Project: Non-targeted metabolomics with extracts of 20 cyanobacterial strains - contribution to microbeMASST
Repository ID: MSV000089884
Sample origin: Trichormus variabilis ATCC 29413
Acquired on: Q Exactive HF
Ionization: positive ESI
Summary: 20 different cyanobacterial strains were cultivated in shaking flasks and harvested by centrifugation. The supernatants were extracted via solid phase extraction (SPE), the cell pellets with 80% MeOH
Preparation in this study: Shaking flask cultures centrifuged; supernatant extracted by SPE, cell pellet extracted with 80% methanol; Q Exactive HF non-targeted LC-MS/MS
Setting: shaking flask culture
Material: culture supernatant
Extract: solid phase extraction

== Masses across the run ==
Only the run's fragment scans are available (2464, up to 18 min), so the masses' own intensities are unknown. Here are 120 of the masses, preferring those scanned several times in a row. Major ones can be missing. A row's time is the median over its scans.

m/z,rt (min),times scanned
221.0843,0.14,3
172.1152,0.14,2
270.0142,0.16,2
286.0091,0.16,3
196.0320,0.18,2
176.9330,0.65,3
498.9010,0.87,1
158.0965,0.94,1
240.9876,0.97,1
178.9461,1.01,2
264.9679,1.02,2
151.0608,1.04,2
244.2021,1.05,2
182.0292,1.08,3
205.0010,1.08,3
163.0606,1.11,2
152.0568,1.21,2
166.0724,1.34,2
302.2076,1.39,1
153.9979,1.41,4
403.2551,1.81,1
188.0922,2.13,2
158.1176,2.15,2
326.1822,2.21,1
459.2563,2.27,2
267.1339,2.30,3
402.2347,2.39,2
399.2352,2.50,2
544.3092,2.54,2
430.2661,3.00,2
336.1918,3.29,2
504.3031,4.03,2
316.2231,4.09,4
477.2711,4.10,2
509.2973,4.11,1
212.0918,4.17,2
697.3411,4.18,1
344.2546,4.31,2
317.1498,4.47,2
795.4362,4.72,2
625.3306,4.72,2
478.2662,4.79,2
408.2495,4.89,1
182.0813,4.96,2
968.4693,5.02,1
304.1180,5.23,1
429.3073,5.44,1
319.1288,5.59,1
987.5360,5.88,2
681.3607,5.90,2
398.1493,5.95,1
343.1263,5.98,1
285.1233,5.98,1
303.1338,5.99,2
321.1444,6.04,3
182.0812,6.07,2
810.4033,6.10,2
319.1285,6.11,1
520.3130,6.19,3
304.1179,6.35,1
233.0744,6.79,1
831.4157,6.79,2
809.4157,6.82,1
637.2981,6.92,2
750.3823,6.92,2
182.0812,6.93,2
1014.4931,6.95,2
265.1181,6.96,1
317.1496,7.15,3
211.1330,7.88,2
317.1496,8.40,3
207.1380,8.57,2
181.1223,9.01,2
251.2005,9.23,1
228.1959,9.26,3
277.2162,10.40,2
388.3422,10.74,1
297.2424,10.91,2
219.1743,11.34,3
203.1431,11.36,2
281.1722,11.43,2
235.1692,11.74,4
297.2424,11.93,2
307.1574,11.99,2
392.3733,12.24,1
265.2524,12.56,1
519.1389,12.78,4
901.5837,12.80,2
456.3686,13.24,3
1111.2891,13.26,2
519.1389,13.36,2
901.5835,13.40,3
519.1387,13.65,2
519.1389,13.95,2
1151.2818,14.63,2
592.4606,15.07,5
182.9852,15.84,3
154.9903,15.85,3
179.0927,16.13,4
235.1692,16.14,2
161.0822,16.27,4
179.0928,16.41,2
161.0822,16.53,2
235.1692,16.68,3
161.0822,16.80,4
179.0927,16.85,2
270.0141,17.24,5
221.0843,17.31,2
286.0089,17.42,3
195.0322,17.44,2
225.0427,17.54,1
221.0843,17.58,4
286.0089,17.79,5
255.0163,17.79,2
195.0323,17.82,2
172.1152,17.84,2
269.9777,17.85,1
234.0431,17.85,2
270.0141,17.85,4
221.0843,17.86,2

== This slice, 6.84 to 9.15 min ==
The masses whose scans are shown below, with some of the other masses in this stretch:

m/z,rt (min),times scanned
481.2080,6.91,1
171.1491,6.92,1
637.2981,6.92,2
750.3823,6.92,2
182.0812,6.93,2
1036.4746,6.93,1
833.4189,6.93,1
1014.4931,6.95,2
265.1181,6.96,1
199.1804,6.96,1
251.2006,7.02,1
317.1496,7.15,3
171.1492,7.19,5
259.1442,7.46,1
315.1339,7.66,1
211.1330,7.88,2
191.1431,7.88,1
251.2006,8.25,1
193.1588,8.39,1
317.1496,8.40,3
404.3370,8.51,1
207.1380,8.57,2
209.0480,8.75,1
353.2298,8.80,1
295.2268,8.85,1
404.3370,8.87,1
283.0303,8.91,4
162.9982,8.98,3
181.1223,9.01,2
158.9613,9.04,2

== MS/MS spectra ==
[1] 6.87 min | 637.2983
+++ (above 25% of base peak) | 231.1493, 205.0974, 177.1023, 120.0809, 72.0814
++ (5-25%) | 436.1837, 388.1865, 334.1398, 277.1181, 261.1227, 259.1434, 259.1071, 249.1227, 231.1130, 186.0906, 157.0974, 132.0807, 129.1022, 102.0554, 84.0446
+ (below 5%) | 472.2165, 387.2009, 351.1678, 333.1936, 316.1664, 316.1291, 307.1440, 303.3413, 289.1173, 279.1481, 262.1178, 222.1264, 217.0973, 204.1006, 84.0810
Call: Peaks explained: 231.1493 C14H19N2O+, 205.0974 C11H13N2O2+, 177.1023 C10H13N2O+, 129.1022 C6H13N2O+, 120.0809 C8H10N+, 72.0814 C4H10N+. Ion C32H41N6O8+, likely [M+H]+ of C32H40N6O8; structure open. Class: Carboxylic acids and derivatives.
Possible structures for C32H40N6O8 [M+H]+ (probability):
- CC(C)C1NC(=O)CNC(=O)C(Cc2ccccc2)NC(=O)C(CCC(=O)O)NC(=O)C(Cc2ccccc2)NC(=O)CNC1=O (in silico) 0.14
- none of these 0.86

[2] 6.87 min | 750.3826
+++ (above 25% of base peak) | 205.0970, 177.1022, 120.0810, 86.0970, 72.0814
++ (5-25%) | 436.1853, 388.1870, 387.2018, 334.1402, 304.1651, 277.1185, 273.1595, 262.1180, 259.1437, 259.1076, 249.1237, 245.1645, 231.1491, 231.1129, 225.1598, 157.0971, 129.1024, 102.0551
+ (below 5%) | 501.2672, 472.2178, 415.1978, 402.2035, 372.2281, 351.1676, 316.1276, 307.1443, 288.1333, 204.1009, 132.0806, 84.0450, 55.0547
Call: Peaks explained: 177.1022 C10H13N2O+, 120.0810 C8H10N+, 72.0814 C4H10N+. Ion C38H52N7O9+, likely [M+H]+ of C38H51N7O9; structure open. Class: Carboxylic acids and derivatives.
Possible structures for C38H51N7O9 [M+H]+ (probability):
- CC(C)CC1NC(=O)C(C(C)C)NC(=O)CNC(=O)C(Cc2ccccc2)NC(=O)C(CCC(=O)O)NC(=O)C(Cc2ccccc2)NC(=O)CNC1=O (in silico) 0.12
- CC(C)CC1NC(=O)CNC(=O)C(Cc2ccccc2)NC(=O)C(CCC(=O)O)NC(=O)C(Cc2ccccc2)NC(=O)CNC(=O)C(C(C)C)NC1=O (in silico) 0.03
- none of these 0.85

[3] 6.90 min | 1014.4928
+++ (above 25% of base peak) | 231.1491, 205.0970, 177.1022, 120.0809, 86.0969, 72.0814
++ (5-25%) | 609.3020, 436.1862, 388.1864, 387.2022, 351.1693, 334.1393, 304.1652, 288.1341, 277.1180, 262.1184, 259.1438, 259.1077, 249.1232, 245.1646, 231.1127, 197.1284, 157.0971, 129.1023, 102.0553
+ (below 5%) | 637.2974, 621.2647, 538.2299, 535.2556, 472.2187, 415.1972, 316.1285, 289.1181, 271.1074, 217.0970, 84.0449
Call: Assigned ions: 205.0970 C11H13N2O2+, 177.1022 C10H13N2O+, 120.0809 C8H10N+, 72.0814 C4H10N+. Ion formula probably C51H68N9O13+.

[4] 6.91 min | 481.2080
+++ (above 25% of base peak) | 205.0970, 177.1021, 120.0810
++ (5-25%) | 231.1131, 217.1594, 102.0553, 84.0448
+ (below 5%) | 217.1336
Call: By mass alone: 120.0810 C8H10N+, 102.0553 C4H8NO2+, 84.0448 C4H6NO+. Possible markers: 120.0810 (phenylalanine immonium).

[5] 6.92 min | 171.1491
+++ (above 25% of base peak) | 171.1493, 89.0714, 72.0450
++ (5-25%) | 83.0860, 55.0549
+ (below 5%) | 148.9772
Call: Fragment formulas: 89.0714 C3H9N2O+, 83.0860 C6H11+, 72.0450 C3H6NO+, 55.0549 C4H7+. Ion C9H19N2O+, likely [M+H]+ of C9H18N2O; structure open.
Possible structures for C9H18N2O [M+H]+ (probability):
- 3-Cyclohexyl-1,1-dimethylurea, CN(C)C(=O)NC1CCCCC1 0.28
- none of these 0.72

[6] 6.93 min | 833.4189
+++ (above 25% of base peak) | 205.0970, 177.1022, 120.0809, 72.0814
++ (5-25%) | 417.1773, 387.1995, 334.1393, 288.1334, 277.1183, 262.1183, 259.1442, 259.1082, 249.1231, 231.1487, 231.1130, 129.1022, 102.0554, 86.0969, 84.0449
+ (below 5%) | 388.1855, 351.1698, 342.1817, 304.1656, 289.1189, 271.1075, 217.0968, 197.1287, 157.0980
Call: Fragments: 205.0970 C11H13N2O2+, 177.1022 C10H13N2O+, 120.0809 C8H10N+, 72.0814 C4H10N+. Ion formula probably C42H57N8O10+.

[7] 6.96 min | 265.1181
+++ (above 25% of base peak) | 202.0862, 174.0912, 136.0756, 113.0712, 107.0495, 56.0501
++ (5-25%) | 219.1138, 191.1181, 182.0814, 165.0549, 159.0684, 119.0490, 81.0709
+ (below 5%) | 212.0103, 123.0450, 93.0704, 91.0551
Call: Ion C13H17N2O4+, likely [M+H]+ of C13H16N2O4; structure open. Class: Carboxylic acids and derivatives.
Possible structures for C13H16N2O4 [M+H]+ (probability):
- NC1(C(=O)NC(Cc2ccc(O)cc2)C(=O)O)CC1 0.09
- CC=C(N)C(=O)NC(Cc1ccc(O)cc1)C(=O)O (in silico) 0.03
- none of these 0.88

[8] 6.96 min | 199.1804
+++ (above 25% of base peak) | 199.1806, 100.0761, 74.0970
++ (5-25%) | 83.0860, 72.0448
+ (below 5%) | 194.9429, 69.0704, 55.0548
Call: Fragment formulas: 100.0761 C5H10NO+, 83.0860 C6H11+, 74.0970 C4H12N+, 72.0448 C3H6NO+. Ion C11H23N2O+, likely [M+H]+ of C11H22N2O; structure open. Class: Organic carbonic acids and derivatives.
Possible structures for C11H22N2O [M+H]+ (probability):
- 3-cyclohexyl-1,1-diethylurea, CCN(CC)C(=O)NC1CCCCC1 0.20
- none of these 0.80

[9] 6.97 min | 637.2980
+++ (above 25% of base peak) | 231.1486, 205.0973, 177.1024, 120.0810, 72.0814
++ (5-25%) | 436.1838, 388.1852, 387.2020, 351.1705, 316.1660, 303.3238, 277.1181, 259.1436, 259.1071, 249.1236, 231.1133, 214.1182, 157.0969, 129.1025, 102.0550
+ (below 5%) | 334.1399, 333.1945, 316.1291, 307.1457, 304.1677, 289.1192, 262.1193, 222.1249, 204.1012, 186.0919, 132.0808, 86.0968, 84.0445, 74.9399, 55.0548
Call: Assigned product ions: 205.0973 C11H13N2O2+, 177.1024 C10H13N2O+, 120.0810 C8H10N+, 72.0814 C4H10N+. Ion C32H41N6O8+, likely [M+H]+ of C32H40N6O8; structure open. Class: Carboxylic acids and derivatives.
Possible structures for C32H40N6O8 [M+H]+ (probability):
- CC(C)C1NC(=O)CNC(=O)C(Cc2ccccc2)NC(=O)C(CCC(=O)O)NC(=O)C(Cc2ccccc2)NC(=O)CNC1=O (in silico) 0.14
- none of these 0.86

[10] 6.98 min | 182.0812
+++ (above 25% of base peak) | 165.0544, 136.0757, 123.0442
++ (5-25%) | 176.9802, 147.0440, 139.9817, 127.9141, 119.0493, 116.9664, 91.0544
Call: Fragments: 165.0544 C9H9O3+, 147.0440 C9H7O2+, 136.0757 C8H10NO+, 123.0442 C7H7O2+, 119.0493 C8H7O+, 91.0544 C7H7+. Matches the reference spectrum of Tyrosine. Formula C9H11NO3, ion [M+H]+, structure NC(Cc1ccc(O)cc1)C(=O)O.

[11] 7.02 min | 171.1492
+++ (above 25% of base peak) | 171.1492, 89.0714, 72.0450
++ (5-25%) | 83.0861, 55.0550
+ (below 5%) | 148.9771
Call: Fragments: 89.0714 C3H9N2O+, 83.0861 C6H11+, 72.0450 C3H6NO+, 55.0550 C4H7+. Ion C9H19N2O+, likely [M+H]+ of C9H18N2O; structure open.
Possible structures for C9H18N2O [M+H]+ (probability):
- 3-Cyclohexyl-1,1-dimethylurea, CN(C)C(=O)NC1CCCCC1 0.28
- none of these 0.72

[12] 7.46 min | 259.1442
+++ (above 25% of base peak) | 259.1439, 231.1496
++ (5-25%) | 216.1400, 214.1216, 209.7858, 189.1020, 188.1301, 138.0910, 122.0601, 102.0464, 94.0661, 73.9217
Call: Peaks explained: 231.1496 C14H19N2O+, 189.1020 C11H13N2O+. Ion formula probably C15H19N2O2+.

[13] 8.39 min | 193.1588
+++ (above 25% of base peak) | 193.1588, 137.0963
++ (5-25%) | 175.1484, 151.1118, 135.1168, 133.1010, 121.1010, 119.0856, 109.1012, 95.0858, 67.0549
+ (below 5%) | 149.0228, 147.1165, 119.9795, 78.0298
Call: Fragments: 175.1484 C13H19+, 137.0963 C9H13O+, 109.1012 C8H13+, 95.0858 C7H11+. Ion C13H21O+, likely [M+H]+ of C13H20O; structure open.
Possible structures for C13H20O [M+H]+ (probability):
- Ionone, CC(=O)C=CC1C(C)=CCCC1(C)C 0.42
- 3,5,5-trimethyl-6-(2-methylprop-1-enyl)cyclohex-3-en-1-one, CC(C)=CC1C(=O)CC(C)=CC1(C)C 0.04
- none of these 0.54

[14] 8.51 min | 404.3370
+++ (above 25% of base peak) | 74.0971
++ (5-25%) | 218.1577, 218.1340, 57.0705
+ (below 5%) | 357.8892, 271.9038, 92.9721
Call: Fragment formulas: 74.0971 C4H12N+, 57.0705 C4H9+. Ion formula probably C22H46NO5+.
Possible structures for C22H42O5 [M+NH4]+ (probability):
- hexyl 2-(2-dodecoxy-2-oxoethoxy)acetate, CCCCCCCCCCCCOC(=O)COCC(=O)OCCCCCC 0.07
- hexadecyl 2,4-dihydroxy-2-methyl-3-oxopentanoate, CCCCCCCCCCCCCCCCOC(=O)C(C)(O)C(=O)C(C)O 0.04
- dodecyl 2-[2-(2-methylpentoxy)-2-oxoethoxy]acetate, CCCCCCCCCCCCOC(=O)COCC(=O)OCC(C)CCC 0.04
- none of these 0.85

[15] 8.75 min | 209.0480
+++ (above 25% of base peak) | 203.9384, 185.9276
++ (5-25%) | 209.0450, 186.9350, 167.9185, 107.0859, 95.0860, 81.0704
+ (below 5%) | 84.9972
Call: Reads as inorganic or metal-containing ion.

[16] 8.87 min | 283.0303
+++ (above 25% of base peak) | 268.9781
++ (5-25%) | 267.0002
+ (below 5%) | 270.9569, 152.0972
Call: Reads as inorganic or metal-containing ion.

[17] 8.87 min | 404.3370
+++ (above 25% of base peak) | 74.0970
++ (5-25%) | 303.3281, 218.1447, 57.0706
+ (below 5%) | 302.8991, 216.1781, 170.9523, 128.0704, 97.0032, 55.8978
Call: Fragments: 74.0970 C4H12N+, 57.0706 C4H9+. Ion formula probably C22H46NO5+.
Possible structures (probability):
- CC(C)(C)NC1C(O)OC(COC(C)(C)C)C(OC(C)(C)C)C1OC(C)(C)C as [M+H]+ 0.09
- 2-(diethylaminomethyl)-6-dodecoxyoxane-3,4,5-triol, CCCCCCCCCCCCOC1OC(CN(CC)CC)C(O)C(O)C1O as [M+H]+ 0.03
- dodecyl 2-[2-(2-methylpentoxy)-2-oxoethoxy]acetate, CCCCCCCCCCCCOC(=O)COCC(=O)OCC(C)CCC as [M+NH4]+ 0.03
- none of these 0.85

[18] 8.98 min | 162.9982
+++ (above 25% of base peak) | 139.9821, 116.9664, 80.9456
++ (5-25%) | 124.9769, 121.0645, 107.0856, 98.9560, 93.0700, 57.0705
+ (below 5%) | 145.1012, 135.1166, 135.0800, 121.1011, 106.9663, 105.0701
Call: Reads as inorganic or metal-containing ion.

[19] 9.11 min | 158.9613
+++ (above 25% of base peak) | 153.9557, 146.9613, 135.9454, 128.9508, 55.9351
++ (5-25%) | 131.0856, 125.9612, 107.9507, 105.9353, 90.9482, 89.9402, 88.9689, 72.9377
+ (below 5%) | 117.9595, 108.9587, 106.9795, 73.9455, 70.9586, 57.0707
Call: Reads as salt cluster ion.

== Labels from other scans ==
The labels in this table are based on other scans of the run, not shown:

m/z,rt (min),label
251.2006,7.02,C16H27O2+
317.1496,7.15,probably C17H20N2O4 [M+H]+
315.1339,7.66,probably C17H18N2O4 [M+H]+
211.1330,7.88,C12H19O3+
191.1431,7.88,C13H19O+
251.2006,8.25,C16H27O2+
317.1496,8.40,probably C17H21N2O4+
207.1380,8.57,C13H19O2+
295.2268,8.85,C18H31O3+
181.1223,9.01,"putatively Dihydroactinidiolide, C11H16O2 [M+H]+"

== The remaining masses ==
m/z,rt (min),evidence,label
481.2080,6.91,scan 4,not assigned
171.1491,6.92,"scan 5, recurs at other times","probably C9H18N2O [M+H]+ (perhaps background, or a peak's tail)"
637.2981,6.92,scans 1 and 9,probably C32H40N6O8 [M+H]+
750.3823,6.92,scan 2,probably C38H51N7O9 [M+H]+
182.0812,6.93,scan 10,"putatively Tyrosine, C9H11NO3 [M+H]+"
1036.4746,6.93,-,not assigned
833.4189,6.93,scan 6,tentatively C42H57N8O10+
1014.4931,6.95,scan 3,tentatively C51H68N9O13+
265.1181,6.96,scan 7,probably C13H16N2O4 [M+H]+
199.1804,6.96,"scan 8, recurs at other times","probably C11H22N2O [M+H]+ (perhaps background, or a peak's tail)"
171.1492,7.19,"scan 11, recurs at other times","probably C9H18N2O [M+H]+ (perhaps background, or a peak's tail)"
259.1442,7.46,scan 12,tentatively C15H19N2O2+
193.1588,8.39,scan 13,probably C13H20O [M+H]+
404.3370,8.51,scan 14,tentatively C22H46NO5+
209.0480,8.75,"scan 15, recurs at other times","probably an inorganic or metal-containing ion (perhaps background, or a peak's tail)"
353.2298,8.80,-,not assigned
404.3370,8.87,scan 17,tentatively C22H46NO5+
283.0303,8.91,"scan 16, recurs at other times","probably an inorganic or metal-containing ion (perhaps background, or a peak's tail)"
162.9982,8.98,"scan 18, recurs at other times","probably an inorganic or metal-containing ion (perhaps background, or a peak's tail)"
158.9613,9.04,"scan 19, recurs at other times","probably a salt cluster ion (perhaps background, or a peak's tail)"